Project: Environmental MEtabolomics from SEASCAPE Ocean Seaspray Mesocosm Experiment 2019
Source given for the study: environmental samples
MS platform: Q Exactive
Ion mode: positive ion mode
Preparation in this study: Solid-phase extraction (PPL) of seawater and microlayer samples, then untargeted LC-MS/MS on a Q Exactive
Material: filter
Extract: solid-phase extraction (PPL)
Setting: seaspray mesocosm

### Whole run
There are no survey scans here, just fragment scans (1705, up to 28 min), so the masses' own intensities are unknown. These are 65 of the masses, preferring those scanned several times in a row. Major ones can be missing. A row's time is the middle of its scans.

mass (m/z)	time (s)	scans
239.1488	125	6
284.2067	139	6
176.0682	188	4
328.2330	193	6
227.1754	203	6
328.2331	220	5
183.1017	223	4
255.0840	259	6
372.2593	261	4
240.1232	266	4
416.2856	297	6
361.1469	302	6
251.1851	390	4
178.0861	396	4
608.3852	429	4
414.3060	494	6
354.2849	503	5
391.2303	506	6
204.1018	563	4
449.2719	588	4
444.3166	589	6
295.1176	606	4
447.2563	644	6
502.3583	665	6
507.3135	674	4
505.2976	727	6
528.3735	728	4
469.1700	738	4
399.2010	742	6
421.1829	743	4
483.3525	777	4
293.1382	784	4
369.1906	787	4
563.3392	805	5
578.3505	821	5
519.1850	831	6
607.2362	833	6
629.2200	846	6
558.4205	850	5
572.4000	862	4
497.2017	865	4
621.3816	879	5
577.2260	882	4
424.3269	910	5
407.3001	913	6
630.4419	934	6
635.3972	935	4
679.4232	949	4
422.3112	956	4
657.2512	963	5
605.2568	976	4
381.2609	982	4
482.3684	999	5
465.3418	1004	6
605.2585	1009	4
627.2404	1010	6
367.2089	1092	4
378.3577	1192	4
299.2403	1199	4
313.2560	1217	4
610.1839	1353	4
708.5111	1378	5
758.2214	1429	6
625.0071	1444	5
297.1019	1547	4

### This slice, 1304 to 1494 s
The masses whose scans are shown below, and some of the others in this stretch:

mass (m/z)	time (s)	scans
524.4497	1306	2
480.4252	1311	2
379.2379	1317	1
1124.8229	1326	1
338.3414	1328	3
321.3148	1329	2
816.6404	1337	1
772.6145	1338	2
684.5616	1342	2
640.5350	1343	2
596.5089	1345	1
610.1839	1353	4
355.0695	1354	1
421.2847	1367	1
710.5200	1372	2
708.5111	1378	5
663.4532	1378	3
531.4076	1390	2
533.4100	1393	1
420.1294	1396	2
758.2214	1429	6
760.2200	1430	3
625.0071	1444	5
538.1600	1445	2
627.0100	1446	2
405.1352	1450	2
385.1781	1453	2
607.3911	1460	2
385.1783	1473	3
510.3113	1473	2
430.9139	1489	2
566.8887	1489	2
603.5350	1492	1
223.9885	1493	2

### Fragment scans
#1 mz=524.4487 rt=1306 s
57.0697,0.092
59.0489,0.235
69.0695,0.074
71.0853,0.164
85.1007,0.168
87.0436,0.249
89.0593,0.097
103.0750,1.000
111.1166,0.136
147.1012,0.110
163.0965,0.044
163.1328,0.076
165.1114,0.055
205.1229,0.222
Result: Fragments with one fitting formula: 163.1328 C8H19O3+, 147.1012 C7H15O3+, 111.1166 C8H15+, 103.0750 C5H11O2+, 89.0593 C4H9O2+, 87.0436 C4H7O2+, 85.1007 C6H13+, 71.0853 C5H11+, 69.0695 C5H9+, 59.0489 C3H7O+, 57.0697 C4H9+.

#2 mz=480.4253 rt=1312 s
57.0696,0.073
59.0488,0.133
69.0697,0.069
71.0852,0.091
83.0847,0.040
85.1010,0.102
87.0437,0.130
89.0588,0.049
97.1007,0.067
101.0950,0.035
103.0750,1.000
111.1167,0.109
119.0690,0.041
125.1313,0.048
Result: Tentative composition C26H58NO6+. Confidence 0.67.
Fragment ions:
111.1167: C8H15+
103.0750: C5H11O2+
97.1007: C7H13+
87.0437: C4H7O2+
85.1010: C6H13+
83.0847: C6H11+
71.0852: C5H11+
69.0697: C5H9+
59.0488: C3H7O+
57.0696: C4H9+

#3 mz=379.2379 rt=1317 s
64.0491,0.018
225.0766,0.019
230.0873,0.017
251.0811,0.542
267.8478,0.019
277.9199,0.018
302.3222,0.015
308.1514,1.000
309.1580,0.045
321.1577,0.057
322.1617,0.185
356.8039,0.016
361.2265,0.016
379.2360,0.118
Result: Likely formula C24H30N2O2 ([M+H]+, ion C24H31N2O2+). Confidence 0.97. Likely class: Anthracenes.
Ranked candidates for C24H30N2O2 [M+H]+:
0.51 1,4-bis(pentylamino)anthracene-9,10-dione, CCCCCNc1ccc(NCCCCC)c2c1C(=O)c1ccccc1C2=O
0.10 1,4-bis(3-methylbutylamino)anthracene-9,10-dione, CC(C)CCNc1ccc(NCCC(C)C)c2c1C(=O)c1ccccc1C2=O
0.39 not listed
Fragment ions:
379.2360: C24H31N2O2+ precursor
308.1514: C19H20N2O2+•
251.0811: C15H11N2O2+

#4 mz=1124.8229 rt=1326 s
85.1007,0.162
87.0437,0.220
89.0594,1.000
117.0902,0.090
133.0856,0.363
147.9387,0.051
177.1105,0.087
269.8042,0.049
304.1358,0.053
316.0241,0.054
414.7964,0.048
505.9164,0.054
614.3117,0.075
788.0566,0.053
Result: Likely formula C56H114O20 ([M+NH4]+, ion C56H118NO20+). Confidence 0.75.
Ranked candidates for C56H114O20 [M+NH4]+:
0.41 CCCCCCCCCCCCCCCCCCOCCOCCOCCOCCOCCOCCOCCOCCOCCOCCOCCOCCOCCOCCOCCOCCOCCOCCOCCO
0.59 not listed
Fragment ions:
133.0856: C6H13O3+
117.0902: C6H13O2+
89.0594: C4H9O2+
87.0437: C4H7O2+
85.1007: C6H13+

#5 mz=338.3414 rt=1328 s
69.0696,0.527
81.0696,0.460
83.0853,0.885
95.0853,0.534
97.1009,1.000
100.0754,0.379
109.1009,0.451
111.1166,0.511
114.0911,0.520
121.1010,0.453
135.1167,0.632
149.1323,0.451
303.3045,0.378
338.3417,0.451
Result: Lipid FA 22:1 amide (C22H43NO, [M+H]+), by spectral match. The chain is known only by its carbons and double bonds.
Fragment ions:
338.3417: C22H44NO+ precursor
303.3045: C22H39+
149.1323: C11H17+
135.1167: C10H15+
121.1010: C9H13+
114.0911: C6H12NO+
111.1166: C8H15+
109.1009: C8H13+
100.0754: C5H10NO+
97.1009: C7H13+
95.0853: C7H11+
83.0853: C6H11+
81.0696: C6H9+
69.0696: C5H9+

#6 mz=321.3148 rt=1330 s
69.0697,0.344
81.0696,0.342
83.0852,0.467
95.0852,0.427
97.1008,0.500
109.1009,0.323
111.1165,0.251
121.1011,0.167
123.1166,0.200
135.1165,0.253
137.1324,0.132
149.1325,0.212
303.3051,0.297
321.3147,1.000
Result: Elutes with scan 5, and together they fit one molecule, C22H43NO, as [M+H]+ there and [M+H-NH3]+ here. The ion is then C22H41O+.
Fragment ions:
321.3147: C22H41O+ precursor
303.3051: C22H39+
149.1325: C11H17+
137.1324: C10H17+
135.1165: C10H15+
123.1166: C9H15+
121.1011: C9H13+
111.1165: C8H15+
109.1009: C8H13+
97.1008: C7H13+
95.0852: C7H11+
83.0852: C6H11+
81.0696: C6H9+
69.0697: C5H9+

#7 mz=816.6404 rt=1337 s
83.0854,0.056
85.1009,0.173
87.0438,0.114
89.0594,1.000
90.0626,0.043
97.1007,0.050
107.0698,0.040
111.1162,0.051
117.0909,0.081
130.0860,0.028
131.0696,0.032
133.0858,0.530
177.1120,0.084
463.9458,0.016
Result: Likely formula C42H86O13 ([M+NH4]+, ion C42H90NO13+). Confidence 0.93.
Ranked candidates for C42H86O13 [M+NH4]+:
0.49 CCCCCCCCCCCCCCCCCCOCCOCCOCCOCCOCCOCCOCCOCCOCCOCCOCCOCCO
0.51 not listed
Fragment ions:
177.1120: C8H17O4+
133.0858: C6H13O3+
117.0909: C6H13O2+
111.1162: C8H15+
97.1007: C7H13+
89.0594: C4H9O2+
87.0438: C4H7O2+
85.1009: C6H13+
83.0854: C6H11+

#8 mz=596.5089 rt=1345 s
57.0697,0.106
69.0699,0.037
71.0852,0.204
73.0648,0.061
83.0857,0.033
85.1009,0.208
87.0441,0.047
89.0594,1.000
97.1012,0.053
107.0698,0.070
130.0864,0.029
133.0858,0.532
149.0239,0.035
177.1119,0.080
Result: Likely formula C32H66O8 ([M+NH4]+, ion C32H70NO8+). Confidence 0.96. Likely class: Organooxygen compounds.
Ranked candidates for C32H66O8 [M+NH4]+:
0.51 CCCCCCCCCCCCCCCCCCOCCOCCOCCOCCOCCOCCOCCO
0.49 not listed
Fragment ions:
107.0698: C4H11O3+
97.1012: C7H13+
87.0441: C4H7O2+
85.1009: C6H13+
73.0648: C4H9O+
71.0852: C5H11+
57.0697: C4H9+

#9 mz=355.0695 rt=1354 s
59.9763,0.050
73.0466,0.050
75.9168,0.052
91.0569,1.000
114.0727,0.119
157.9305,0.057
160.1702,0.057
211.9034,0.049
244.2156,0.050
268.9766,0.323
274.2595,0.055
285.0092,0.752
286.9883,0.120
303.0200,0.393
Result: Reads as siloxane background ion. This scan alone may not settle the call. Confidence 0.93.

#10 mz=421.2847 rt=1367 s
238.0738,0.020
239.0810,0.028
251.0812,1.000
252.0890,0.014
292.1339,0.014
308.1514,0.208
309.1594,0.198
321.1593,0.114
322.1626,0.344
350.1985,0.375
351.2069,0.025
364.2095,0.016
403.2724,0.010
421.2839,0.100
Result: Likely formula C27H36N2O2 ([M+H]+, ion C27H37N2O2+). Confidence 1.00. Likely class: Anthracenes.
Ranked candidates for C27H36N2O2 [M+H]+:
0.10 1-(2-ethylhexylamino)-4-(pentylamino)anthracene-9,10-dione, CCCCCNc1ccc(NCC(CC)CCCC)c2c1C(=O)c1ccccc1C2=O
0.09 CCCCCCCCNc1ccc(NCCCCC)c2c1C(=O)c1ccccc1C2=O (in silico)
0.09 CCCCC(CC)CNc1ccc(NCCC(C)C)c2c1C(=O)c1ccccc1C2=O
0.72 not listed
Fragment ions:
421.2839: C27H37N2O2+ precursor
350.1985: C22H26N2O2+•
321.1593: C20H21N2O2+
309.1594: C19H21N2O2+
308.1514: C19H20N2O2+•
251.0812: C15H11N2O2+

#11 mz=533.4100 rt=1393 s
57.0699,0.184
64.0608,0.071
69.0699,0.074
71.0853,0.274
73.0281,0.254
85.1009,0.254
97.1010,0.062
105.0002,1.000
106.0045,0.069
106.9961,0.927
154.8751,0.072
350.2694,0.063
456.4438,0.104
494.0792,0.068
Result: Fragments with one fitting formula: 97.1010 C7H13+, 85.1009 C6H13+, 73.0281 C3H5O2+, 71.0853 C5H11+, 69.0699 C5H9+, 57.0699 C4H9+.

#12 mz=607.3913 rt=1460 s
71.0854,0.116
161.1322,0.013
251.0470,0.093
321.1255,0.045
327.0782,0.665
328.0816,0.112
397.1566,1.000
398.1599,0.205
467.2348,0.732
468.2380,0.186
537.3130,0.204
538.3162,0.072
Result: Likely formula C38H55O4P ([M+H]+, ion C38H56O4P+). Confidence 0.94. Likely class: Organic phosphoric acids and derivatives.
Ranked candidates for C38H55O4P [M+H]+:
0.11 CCC(C)(C)c1ccc(OP(=O)(Oc2ccccc2)Oc2ccc(C(C)(C)CC)cc2C(C)(C)CC)c(C(C)(C)CC)c1 (in silico)
0.05 CCC(C)(C)c1ccc(OP(=O)(Oc2ccc(C(C)(C)CC)cc2)Oc2ccc(C(C)(C)CC)cc2C(C)(C)CC)cc1 (in silico)
0.84 not listed
Fragment ions:
537.3130: C33H46O4P+
467.2348: C28H36O4P+
397.1566: C23H26O4P+
327.0782: C18H16O4P+
321.1255: C17H22O4P+
251.0470: C12H12O4P+
71.0854: C5H11+

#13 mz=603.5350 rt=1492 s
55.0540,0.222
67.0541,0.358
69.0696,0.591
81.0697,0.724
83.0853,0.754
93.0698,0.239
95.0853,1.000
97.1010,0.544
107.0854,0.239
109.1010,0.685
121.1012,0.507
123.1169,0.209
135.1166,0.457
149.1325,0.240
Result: Likely formula C39H72O5 ([M+H-H2O]+, ion C39H71O4+). Confidence 0.82. Likely class: Glycerolipids.
Fragment ions:
149.1325: C11H17+
135.1166: C10H15+
123.1169: C9H15+
121.1012: C9H13+
109.1010: C8H13+
107.0854: C8H11+
97.1010: C7H13+
95.0853: C7H11+
93.0698: C7H9+
83.0853: C6H11+
81.0697: C6H9+
69.0696: C5H9+
67.0541: C5H7+
55.0540: C4H7+

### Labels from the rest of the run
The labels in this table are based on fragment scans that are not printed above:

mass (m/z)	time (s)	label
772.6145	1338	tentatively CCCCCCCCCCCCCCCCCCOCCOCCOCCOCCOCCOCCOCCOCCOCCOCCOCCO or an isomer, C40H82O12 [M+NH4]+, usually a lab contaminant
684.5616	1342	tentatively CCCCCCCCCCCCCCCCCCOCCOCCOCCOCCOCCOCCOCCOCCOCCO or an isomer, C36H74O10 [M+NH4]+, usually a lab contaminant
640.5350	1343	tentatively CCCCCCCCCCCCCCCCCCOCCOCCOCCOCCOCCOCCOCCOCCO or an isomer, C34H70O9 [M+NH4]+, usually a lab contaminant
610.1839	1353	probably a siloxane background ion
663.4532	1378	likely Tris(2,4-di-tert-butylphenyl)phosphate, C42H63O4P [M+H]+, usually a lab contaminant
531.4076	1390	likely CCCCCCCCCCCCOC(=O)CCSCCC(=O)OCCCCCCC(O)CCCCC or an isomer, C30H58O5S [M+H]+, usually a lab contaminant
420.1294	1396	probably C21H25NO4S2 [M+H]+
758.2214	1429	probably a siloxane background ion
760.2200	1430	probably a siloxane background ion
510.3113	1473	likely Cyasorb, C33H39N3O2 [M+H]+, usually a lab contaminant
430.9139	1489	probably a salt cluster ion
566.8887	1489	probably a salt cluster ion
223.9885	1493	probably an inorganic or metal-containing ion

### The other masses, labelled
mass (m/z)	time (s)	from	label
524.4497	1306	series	likely an ethoxylated polymer, one of a series 44.026 Da apart in neutral mass
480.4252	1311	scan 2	tentatively C26H58NO6+, in a PEG-type series, so probably a contaminant
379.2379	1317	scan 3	probably C24H30N2O2 [M+H]+
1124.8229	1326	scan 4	probably C56H114O20 [M+NH4]+
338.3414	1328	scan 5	putatively FA 22:1 amide, C22H43NO [M+H]+, usually a lab contaminant
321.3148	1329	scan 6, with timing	probably [M+H-NH3]+ of the molecule that gives 338.3414 (putatively FA 22:1 amide), usually a lab contaminant
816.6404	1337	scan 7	probably C42H86O13 [M+NH4]+, in a PEG-type series, so probably a contaminant
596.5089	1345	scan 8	probably C32H66O8 [M+NH4]+, in a PEG-type series, so probably a contaminant
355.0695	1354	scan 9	probably a siloxane background ion
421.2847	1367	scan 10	probably C27H36N2O2 [M+H]+
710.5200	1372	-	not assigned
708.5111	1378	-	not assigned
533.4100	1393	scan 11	not assigned
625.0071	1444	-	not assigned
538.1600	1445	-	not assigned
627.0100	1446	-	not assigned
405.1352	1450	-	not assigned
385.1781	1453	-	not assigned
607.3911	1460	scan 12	probably C38H55O4P [M+H]+
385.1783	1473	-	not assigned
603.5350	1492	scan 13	probably C39H72O5 [M+H-H2O]+

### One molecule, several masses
- At 1328 s, 2 masses probably come from one molecule, putatively FA 22:1 amide (C22H43NO), usually a lab contaminant: 338.3414 [M+H]+ and 321.3148 [M+H-NH3]+.